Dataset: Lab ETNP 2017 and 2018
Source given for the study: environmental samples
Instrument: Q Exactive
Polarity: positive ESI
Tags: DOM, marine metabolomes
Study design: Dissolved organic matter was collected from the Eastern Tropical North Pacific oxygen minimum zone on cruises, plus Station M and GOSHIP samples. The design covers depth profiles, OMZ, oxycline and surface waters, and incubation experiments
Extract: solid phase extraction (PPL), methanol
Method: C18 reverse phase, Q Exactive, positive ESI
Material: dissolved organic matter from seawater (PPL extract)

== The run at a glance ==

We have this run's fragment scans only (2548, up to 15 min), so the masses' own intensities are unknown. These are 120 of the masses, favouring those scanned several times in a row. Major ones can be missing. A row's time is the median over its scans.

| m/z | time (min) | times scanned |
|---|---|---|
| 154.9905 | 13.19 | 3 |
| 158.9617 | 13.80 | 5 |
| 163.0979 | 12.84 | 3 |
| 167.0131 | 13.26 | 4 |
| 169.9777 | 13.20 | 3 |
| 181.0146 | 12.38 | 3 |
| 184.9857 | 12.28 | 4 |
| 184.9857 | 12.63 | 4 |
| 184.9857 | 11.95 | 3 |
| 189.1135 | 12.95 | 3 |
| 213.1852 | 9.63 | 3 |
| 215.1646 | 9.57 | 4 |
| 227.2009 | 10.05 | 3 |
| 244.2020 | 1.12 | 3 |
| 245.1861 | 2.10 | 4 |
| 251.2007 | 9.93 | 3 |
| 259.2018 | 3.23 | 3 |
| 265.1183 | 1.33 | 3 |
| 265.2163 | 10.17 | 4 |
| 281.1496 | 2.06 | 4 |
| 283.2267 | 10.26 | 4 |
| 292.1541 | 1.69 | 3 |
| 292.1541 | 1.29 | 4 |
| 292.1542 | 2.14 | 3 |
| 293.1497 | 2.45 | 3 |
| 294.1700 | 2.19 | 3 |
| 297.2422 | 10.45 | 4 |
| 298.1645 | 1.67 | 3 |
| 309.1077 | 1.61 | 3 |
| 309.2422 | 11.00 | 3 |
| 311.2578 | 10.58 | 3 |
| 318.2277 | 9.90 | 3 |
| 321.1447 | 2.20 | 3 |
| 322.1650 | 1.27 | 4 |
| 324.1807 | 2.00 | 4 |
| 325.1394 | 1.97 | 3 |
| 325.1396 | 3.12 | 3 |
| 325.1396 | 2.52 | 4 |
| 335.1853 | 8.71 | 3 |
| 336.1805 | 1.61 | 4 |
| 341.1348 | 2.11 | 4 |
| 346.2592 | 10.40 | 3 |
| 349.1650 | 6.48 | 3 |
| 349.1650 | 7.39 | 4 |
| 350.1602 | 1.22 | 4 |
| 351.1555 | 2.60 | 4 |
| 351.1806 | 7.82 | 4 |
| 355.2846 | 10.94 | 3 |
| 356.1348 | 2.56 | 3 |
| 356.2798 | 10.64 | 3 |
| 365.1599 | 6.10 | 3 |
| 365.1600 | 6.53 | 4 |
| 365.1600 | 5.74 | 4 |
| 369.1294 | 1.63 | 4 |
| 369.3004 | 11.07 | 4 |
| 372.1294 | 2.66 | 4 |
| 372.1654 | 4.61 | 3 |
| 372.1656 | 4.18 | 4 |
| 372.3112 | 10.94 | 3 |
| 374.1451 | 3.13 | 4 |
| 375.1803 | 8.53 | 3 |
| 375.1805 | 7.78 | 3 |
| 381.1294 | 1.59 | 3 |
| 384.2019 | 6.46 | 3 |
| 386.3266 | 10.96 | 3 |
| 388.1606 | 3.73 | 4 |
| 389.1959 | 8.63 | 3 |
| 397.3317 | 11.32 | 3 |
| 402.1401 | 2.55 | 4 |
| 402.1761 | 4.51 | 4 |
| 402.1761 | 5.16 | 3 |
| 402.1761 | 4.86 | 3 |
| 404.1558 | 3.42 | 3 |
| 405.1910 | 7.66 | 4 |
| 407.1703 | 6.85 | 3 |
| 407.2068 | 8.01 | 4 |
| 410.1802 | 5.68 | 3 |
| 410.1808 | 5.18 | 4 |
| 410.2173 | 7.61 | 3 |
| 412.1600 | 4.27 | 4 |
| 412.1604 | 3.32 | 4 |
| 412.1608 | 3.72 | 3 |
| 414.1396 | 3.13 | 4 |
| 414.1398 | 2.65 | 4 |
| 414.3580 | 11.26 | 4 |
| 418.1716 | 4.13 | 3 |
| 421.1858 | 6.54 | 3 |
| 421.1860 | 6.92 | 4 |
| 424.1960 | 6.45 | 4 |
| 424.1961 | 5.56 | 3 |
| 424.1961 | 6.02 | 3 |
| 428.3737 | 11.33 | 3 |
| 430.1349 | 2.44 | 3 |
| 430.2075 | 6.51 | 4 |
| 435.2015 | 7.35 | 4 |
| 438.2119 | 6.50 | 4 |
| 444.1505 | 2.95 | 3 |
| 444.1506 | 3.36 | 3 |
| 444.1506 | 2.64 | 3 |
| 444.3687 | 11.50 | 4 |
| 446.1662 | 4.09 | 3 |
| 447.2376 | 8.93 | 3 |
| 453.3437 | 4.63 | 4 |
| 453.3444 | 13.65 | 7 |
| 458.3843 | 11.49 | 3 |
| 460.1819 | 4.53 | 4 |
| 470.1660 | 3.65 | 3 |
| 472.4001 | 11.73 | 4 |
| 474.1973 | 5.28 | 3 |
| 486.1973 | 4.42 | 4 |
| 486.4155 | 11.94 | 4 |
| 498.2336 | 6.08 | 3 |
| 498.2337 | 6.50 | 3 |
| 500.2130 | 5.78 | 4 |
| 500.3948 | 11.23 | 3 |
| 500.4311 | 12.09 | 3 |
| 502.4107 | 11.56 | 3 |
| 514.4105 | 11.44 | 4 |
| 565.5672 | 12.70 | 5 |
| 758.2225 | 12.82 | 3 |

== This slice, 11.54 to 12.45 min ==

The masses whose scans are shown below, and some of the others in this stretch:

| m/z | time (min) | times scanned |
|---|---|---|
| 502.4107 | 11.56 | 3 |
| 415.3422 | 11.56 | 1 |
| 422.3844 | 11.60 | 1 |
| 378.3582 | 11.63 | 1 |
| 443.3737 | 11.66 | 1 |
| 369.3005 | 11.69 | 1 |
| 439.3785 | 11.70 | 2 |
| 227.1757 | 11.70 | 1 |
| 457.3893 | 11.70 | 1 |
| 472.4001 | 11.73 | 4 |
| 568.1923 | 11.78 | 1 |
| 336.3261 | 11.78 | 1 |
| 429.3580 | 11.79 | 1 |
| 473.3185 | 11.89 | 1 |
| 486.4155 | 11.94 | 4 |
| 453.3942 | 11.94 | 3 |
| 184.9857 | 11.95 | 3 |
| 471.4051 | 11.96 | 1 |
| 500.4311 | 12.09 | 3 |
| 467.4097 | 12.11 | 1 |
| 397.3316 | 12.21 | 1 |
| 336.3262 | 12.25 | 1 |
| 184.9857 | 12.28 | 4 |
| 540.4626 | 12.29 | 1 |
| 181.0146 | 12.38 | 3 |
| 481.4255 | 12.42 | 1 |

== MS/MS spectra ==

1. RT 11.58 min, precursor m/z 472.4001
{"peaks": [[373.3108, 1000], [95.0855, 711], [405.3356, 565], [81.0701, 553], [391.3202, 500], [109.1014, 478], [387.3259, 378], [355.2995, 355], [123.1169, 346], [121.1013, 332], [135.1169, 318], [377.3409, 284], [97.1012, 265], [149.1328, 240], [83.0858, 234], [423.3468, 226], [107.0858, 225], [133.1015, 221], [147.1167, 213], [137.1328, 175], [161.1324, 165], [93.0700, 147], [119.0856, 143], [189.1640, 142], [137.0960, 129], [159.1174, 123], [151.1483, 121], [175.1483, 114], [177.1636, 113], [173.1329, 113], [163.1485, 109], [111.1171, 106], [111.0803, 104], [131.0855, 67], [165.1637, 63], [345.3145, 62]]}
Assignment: The ion is C27H54NO5+. Confidence 1.00.
Peaks: 81.0701 C6H9+; 83.0858 C6H11+; 93.0700 C7H9+; 95.0855 C7H11+; 97.1012 C7H13+; 107.0858 C8H11+; 109.1014 C8H13+; 111.0803 C7H11O+; 111.1171 C8H15+; 119.0856 C9H11+; 121.1013 C9H13+; 123.1169 C9H15+; 131.0855 C10H11+; 133.1015 C10H13+; 135.1169 C10H15+; 137.0960 C9H13O+; 137.1328 C10H17+; 147.1167 C11H15+; 149.1328 C11H17+; 151.1483 C11H19+; 159.1174 C12H15+; 161.1324 C12H17+; 163.1485 C12H19+; 165.1637 C12H21+; 173.1329 C13H17+; 175.1483 C13H19+; 177.1636 C13H21+; 189.1640 C14H21+; 345.3145 C24H41O+; 355.2995 C25H39O+; 373.3108 C25H41O2+; 377.3409 C25H45O2+; 387.3259 C26H43O2+; 391.3202 C25H43O3+; 405.3356 C26H45O3+; 423.3468 C26H47O4+

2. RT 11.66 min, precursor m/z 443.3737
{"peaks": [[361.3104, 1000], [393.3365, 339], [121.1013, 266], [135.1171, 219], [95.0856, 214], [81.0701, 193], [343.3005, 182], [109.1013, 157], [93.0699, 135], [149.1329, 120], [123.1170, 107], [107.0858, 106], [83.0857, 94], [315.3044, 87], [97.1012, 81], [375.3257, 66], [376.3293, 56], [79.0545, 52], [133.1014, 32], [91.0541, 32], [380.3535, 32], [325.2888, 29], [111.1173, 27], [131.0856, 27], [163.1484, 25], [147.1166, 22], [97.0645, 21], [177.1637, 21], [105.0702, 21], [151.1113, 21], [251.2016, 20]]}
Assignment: Likely formula C26H50O5 ([M+H]+, ion C26H51O5+). Confidence 0.99.
Peaks: 79.0545 C6H7+; 81.0701 C6H9+; 83.0857 C6H11+; 93.0699 C7H9+; 95.0856 C7H11+; 97.1012 C7H13+; 107.0858 C8H11+; 109.1013 C8H13+; 121.1013 C9H13+; 123.1170 C9H15+; 135.1171 C10H15+; 149.1329 C11H17+; 315.3044 C23H39+; 343.3005 C24H39O+; 361.3104 C24H41O2+; 375.3257 C25H43O2+; 393.3365 C25H45O3+

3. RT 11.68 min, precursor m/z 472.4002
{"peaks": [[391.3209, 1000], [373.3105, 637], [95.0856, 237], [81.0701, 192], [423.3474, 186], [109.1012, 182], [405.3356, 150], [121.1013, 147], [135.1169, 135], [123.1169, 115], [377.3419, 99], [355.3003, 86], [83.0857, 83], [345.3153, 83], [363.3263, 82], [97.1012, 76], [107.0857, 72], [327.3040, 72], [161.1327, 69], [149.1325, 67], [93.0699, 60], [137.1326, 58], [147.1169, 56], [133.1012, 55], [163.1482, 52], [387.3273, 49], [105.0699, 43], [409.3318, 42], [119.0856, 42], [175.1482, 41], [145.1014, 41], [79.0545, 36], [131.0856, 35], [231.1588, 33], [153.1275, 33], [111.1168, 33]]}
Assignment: The ion is C27H54NO5+. Confidence 1.00.
Peaks: 81.0701 C6H9+; 83.0857 C6H11+; 93.0699 C7H9+; 95.0856 C7H11+; 97.1012 C7H13+; 105.0699 C8H9+; 107.0857 C8H11+; 109.1012 C8H13+; 119.0856 C9H11+; 121.1013 C9H13+; 123.1169 C9H15+; 133.1012 C10H13+; 135.1169 C10H15+; 137.1326 C10H17+; 145.1014 C11H13+; 147.1169 C11H15+; 149.1325 C11H17+; 161.1327 C12H17+; 163.1482 C12H19+; 175.1482 C13H19+; 327.3040 C24H39+; 345.3153 C24H41O+; 355.3003 C25H39O+; 363.3263 C24H43O2+; 373.3105 C25H41O2+; 377.3419 C25H45O2+; 391.3209 C25H43O3+; 405.3356 C26H45O3+; 409.3318 C25H45O4+; 423.3474 C26H47O4+

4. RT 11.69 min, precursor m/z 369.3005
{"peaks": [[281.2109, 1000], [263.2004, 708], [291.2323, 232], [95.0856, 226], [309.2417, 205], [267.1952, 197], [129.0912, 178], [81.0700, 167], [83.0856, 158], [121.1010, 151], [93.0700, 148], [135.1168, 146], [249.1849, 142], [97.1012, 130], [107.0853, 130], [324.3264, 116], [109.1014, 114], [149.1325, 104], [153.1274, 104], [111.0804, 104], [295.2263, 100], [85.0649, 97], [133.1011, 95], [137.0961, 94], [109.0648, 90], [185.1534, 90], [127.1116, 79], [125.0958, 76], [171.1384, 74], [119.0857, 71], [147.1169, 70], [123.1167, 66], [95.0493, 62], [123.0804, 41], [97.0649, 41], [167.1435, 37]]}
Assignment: Tentative composition C22H41O4+. Confidence 0.81.
Peaks: 81.0700 C6H9+; 83.0856 C6H11+; 85.0649 C5H9O+; 93.0700 C7H9+; 95.0493 C6H7O+; 95.0856 C7H11+; 97.0649 C6H9O+; 97.1012 C7H13+; 107.0853 C8H11+; 109.0648 C7H9O+; 109.1014 C8H13+; 111.0804 C7H11O+; 119.0857 C9H11+; 121.1010 C9H13+; 123.0804 C8H11O+; 123.1167 C9H15+; 125.0958 C8H13O+; 127.1116 C8H15O+; 129.0912 C7H13O2+; 133.1011 C10H13+; 135.1168 C10H15+; 137.0961 C9H13O+; 147.1169 C11H15+; 149.1325 C11H17+; 153.1274 C10H17O+; 171.1384 C10H19O2+; 185.1534 C11H21O2+; 267.1952 C16H27O3+; 281.2109 C17H29O3+ (C5H12O lost); 291.2323 C19H31O2+; 295.2263 C18H31O3+ (C4H10O lost); 309.2417 C19H33O3+ (C3H8O lost)

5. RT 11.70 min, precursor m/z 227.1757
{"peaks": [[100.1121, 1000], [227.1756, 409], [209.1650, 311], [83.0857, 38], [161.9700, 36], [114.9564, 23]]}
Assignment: The ion is C12H23N2O2+. Confidence 1.00.
Peaks: 100.1121 C6H14N+; 209.1650 C12H21N2O+ (H2O lost); 227.1756 C12H23N2O2+ precursor

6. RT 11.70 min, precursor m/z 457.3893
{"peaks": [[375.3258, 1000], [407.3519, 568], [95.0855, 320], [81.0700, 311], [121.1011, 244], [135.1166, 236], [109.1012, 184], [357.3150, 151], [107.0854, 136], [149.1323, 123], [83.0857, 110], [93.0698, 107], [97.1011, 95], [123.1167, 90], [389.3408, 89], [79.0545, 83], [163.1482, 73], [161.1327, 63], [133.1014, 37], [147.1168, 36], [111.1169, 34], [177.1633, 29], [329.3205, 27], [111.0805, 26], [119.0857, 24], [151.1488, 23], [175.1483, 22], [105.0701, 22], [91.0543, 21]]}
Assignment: Likely formula C27H52O5 ([M+H]+, ion C27H53O5+). Confidence 0.98. Likely class: Fatty Acyls.
Peaks: 79.0545 C6H7+; 81.0700 C6H9+; 83.0857 C6H11+; 93.0698 C7H9+; 95.0855 C7H11+; 97.1011 C7H13+; 107.0854 C8H11+; 109.1012 C8H13+; 121.1011 C9H13+; 123.1167 C9H15+; 135.1166 C10H15+; 149.1323 C11H17+; 161.1327 C12H17+; 163.1482 C12H19+; 357.3150 C25H41O+; 375.3258 C25H43O2+; 389.3408 C26H45O2+; 407.3519 C26H47O3+

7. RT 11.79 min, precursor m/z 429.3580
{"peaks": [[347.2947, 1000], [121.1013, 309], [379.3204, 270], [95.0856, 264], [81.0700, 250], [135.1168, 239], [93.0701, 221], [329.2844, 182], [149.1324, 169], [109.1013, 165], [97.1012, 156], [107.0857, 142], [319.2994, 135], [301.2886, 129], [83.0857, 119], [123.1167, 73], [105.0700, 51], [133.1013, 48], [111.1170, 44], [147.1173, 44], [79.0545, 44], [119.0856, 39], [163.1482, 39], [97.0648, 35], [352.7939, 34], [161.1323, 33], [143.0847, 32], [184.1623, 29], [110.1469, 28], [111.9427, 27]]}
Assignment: Likely formula C25H48O5 ([M+H]+, ion C25H49O5+). Confidence 0.99. Likely class: Fatty Acyls.
Peaks: 79.0545 C6H7+; 81.0700 C6H9+; 83.0857 C6H11+; 93.0701 C7H9+; 95.0856 C7H11+; 97.1012 C7H13+; 105.0700 C8H9+; 107.0857 C8H11+; 109.1013 C8H13+; 111.1170 C8H15+; 121.1013 C9H13+; 123.1167 C9H15+; 133.1013 C10H13+; 135.1168 C10H15+; 147.1173 C11H15+; 149.1324 C11H17+; 301.2886 C22H37+; 319.2994 C22H39O+; 329.2844 C23H37O+; 347.2947 C23H39O2+; 379.3204 C24H43O3+

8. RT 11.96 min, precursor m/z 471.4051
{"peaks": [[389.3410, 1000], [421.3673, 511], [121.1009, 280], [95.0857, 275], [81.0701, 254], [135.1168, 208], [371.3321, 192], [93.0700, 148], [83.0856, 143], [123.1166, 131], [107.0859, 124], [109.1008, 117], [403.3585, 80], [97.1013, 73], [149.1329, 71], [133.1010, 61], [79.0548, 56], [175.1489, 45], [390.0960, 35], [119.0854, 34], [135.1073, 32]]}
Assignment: Tentative composition C28H55O5+. Confidence 0.80.
Peaks: 79.0548 C6H7+; 81.0701 C6H9+; 83.0856 C6H11+; 93.0700 C7H9+; 95.0857 C7H11+; 97.1013 C7H13+; 107.0859 C8H11+; 109.1008 C8H13+; 121.1009 C9H13+; 123.1166 C9H15+; 133.1010 C10H13+; 135.1168 C10H15+; 149.1329 C11H17+; 175.1489 C13H19+; 371.3321 C26H43O+; 389.3410 C26H45O2+; 403.3585 C27H47O2+; 421.3673 C27H49O3+

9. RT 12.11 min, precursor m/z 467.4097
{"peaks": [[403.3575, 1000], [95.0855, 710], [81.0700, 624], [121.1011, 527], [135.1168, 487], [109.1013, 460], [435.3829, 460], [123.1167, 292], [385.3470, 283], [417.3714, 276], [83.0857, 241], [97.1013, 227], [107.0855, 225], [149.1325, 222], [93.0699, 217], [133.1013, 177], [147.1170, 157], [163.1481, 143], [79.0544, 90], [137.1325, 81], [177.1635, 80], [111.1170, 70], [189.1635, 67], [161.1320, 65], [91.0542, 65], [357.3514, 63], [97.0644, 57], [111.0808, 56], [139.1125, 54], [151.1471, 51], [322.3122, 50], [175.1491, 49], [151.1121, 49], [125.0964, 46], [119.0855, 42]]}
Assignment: Likely formula C29H54O4 ([M+H]+, ion C29H55O4+). Confidence 0.97. Likely class: Fatty Acyls.
Peaks: 79.0544 C6H7+; 81.0700 C6H9+; 83.0857 C6H11+; 91.0542 C7H7+; 93.0699 C7H9+; 95.0855 C7H11+; 97.0644 C6H9O+; 97.1013 C7H13+; 107.0855 C8H11+; 109.1013 C8H13+; 111.0808 C7H11O+; 111.1170 C8H15+; 119.0855 C9H11+; 121.1011 C9H13+; 123.1167 C9H15+; 125.0964 C8H13O+; 133.1013 C10H13+; 135.1168 C10H15+; 137.1325 C10H17+; 139.1125 C9H15O+; 147.1170 C11H15+; 149.1325 C11H17+; 151.1121 C10H15O+; 161.1320 C12H17+; 163.1481 C12H19+; 175.1491 C13H19+; 177.1635 C13H21+; 189.1635 C14H21+; 357.3514 C26H45+; 385.3470 C27H45O+; 403.3575 C27H47O2+; 435.3829 C28H51O3+ (CH4O lost)

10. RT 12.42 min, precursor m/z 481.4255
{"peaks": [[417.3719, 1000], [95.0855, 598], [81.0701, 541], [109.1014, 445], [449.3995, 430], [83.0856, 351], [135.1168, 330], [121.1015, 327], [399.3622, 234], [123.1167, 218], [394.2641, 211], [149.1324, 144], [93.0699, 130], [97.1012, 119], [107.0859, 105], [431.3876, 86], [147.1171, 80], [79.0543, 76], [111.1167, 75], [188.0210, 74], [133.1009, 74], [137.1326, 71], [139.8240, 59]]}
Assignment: Likely formula C30H56O4 ([M+H]+, ion C30H57O4+). Confidence 0.97. Likely class: Fatty Acyls.
Peaks: 79.0543 C6H7+; 81.0701 C6H9+; 83.0856 C6H11+; 93.0699 C7H9+; 95.0855 C7H11+; 97.1012 C7H13+; 107.0859 C8H11+; 109.1014 C8H13+; 111.1167 C8H15+; 121.1015 C9H13+; 123.1167 C9H15+; 133.1009 C10H13+; 135.1168 C10H15+; 137.1326 C10H17+; 147.1171 C11H15+; 149.1324 C11H17+; 399.3622 C28H47O+; 417.3719 C28H49O2+; 431.3876 C29H51O2+; 449.3995 C29H53O3+ (CH4O lost)

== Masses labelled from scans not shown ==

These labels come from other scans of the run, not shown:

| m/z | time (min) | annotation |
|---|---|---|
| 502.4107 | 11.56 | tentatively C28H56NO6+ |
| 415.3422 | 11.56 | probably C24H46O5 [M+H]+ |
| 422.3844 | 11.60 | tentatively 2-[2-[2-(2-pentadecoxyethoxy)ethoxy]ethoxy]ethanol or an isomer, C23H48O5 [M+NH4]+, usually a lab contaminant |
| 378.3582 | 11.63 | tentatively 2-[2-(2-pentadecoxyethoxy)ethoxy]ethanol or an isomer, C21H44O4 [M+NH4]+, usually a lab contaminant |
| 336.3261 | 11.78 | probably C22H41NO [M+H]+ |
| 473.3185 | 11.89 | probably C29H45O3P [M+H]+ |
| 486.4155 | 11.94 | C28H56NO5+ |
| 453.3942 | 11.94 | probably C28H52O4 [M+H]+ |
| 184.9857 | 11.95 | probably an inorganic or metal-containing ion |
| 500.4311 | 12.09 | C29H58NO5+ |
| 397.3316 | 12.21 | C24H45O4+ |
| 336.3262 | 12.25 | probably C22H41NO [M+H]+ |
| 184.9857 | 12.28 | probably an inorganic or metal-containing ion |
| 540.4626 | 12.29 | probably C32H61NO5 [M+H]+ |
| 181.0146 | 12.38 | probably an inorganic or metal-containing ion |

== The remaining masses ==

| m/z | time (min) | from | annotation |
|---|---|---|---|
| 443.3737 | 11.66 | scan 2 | probably C26H50O5 [M+H]+ |
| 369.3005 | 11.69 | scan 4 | tentatively C22H41O4+ |
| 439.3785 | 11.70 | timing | probably [M+H-H2O]+ of the molecule that gives 457.3893 (C27H52O5) |
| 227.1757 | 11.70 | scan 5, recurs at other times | C12H23N2O2+ (perhaps background, or a peak's tail) |
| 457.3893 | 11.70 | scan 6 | probably C27H52O5 [M+H]+ |
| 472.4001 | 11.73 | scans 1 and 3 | C27H54NO5+ |
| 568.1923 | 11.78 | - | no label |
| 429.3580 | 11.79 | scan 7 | probably C25H48O5 [M+H]+ |
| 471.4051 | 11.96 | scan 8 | tentatively C28H55O5+ |
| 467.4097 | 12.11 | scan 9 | probably C29H54O4 [M+H]+ |
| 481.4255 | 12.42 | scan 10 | probably C30H56O4 [M+H]+ |

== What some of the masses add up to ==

- At 11.70 min, 2 masses probably come from one molecule, C27H52O5: 457.3893 [M+H]+ and 439.3785 [M+H-H2O]+.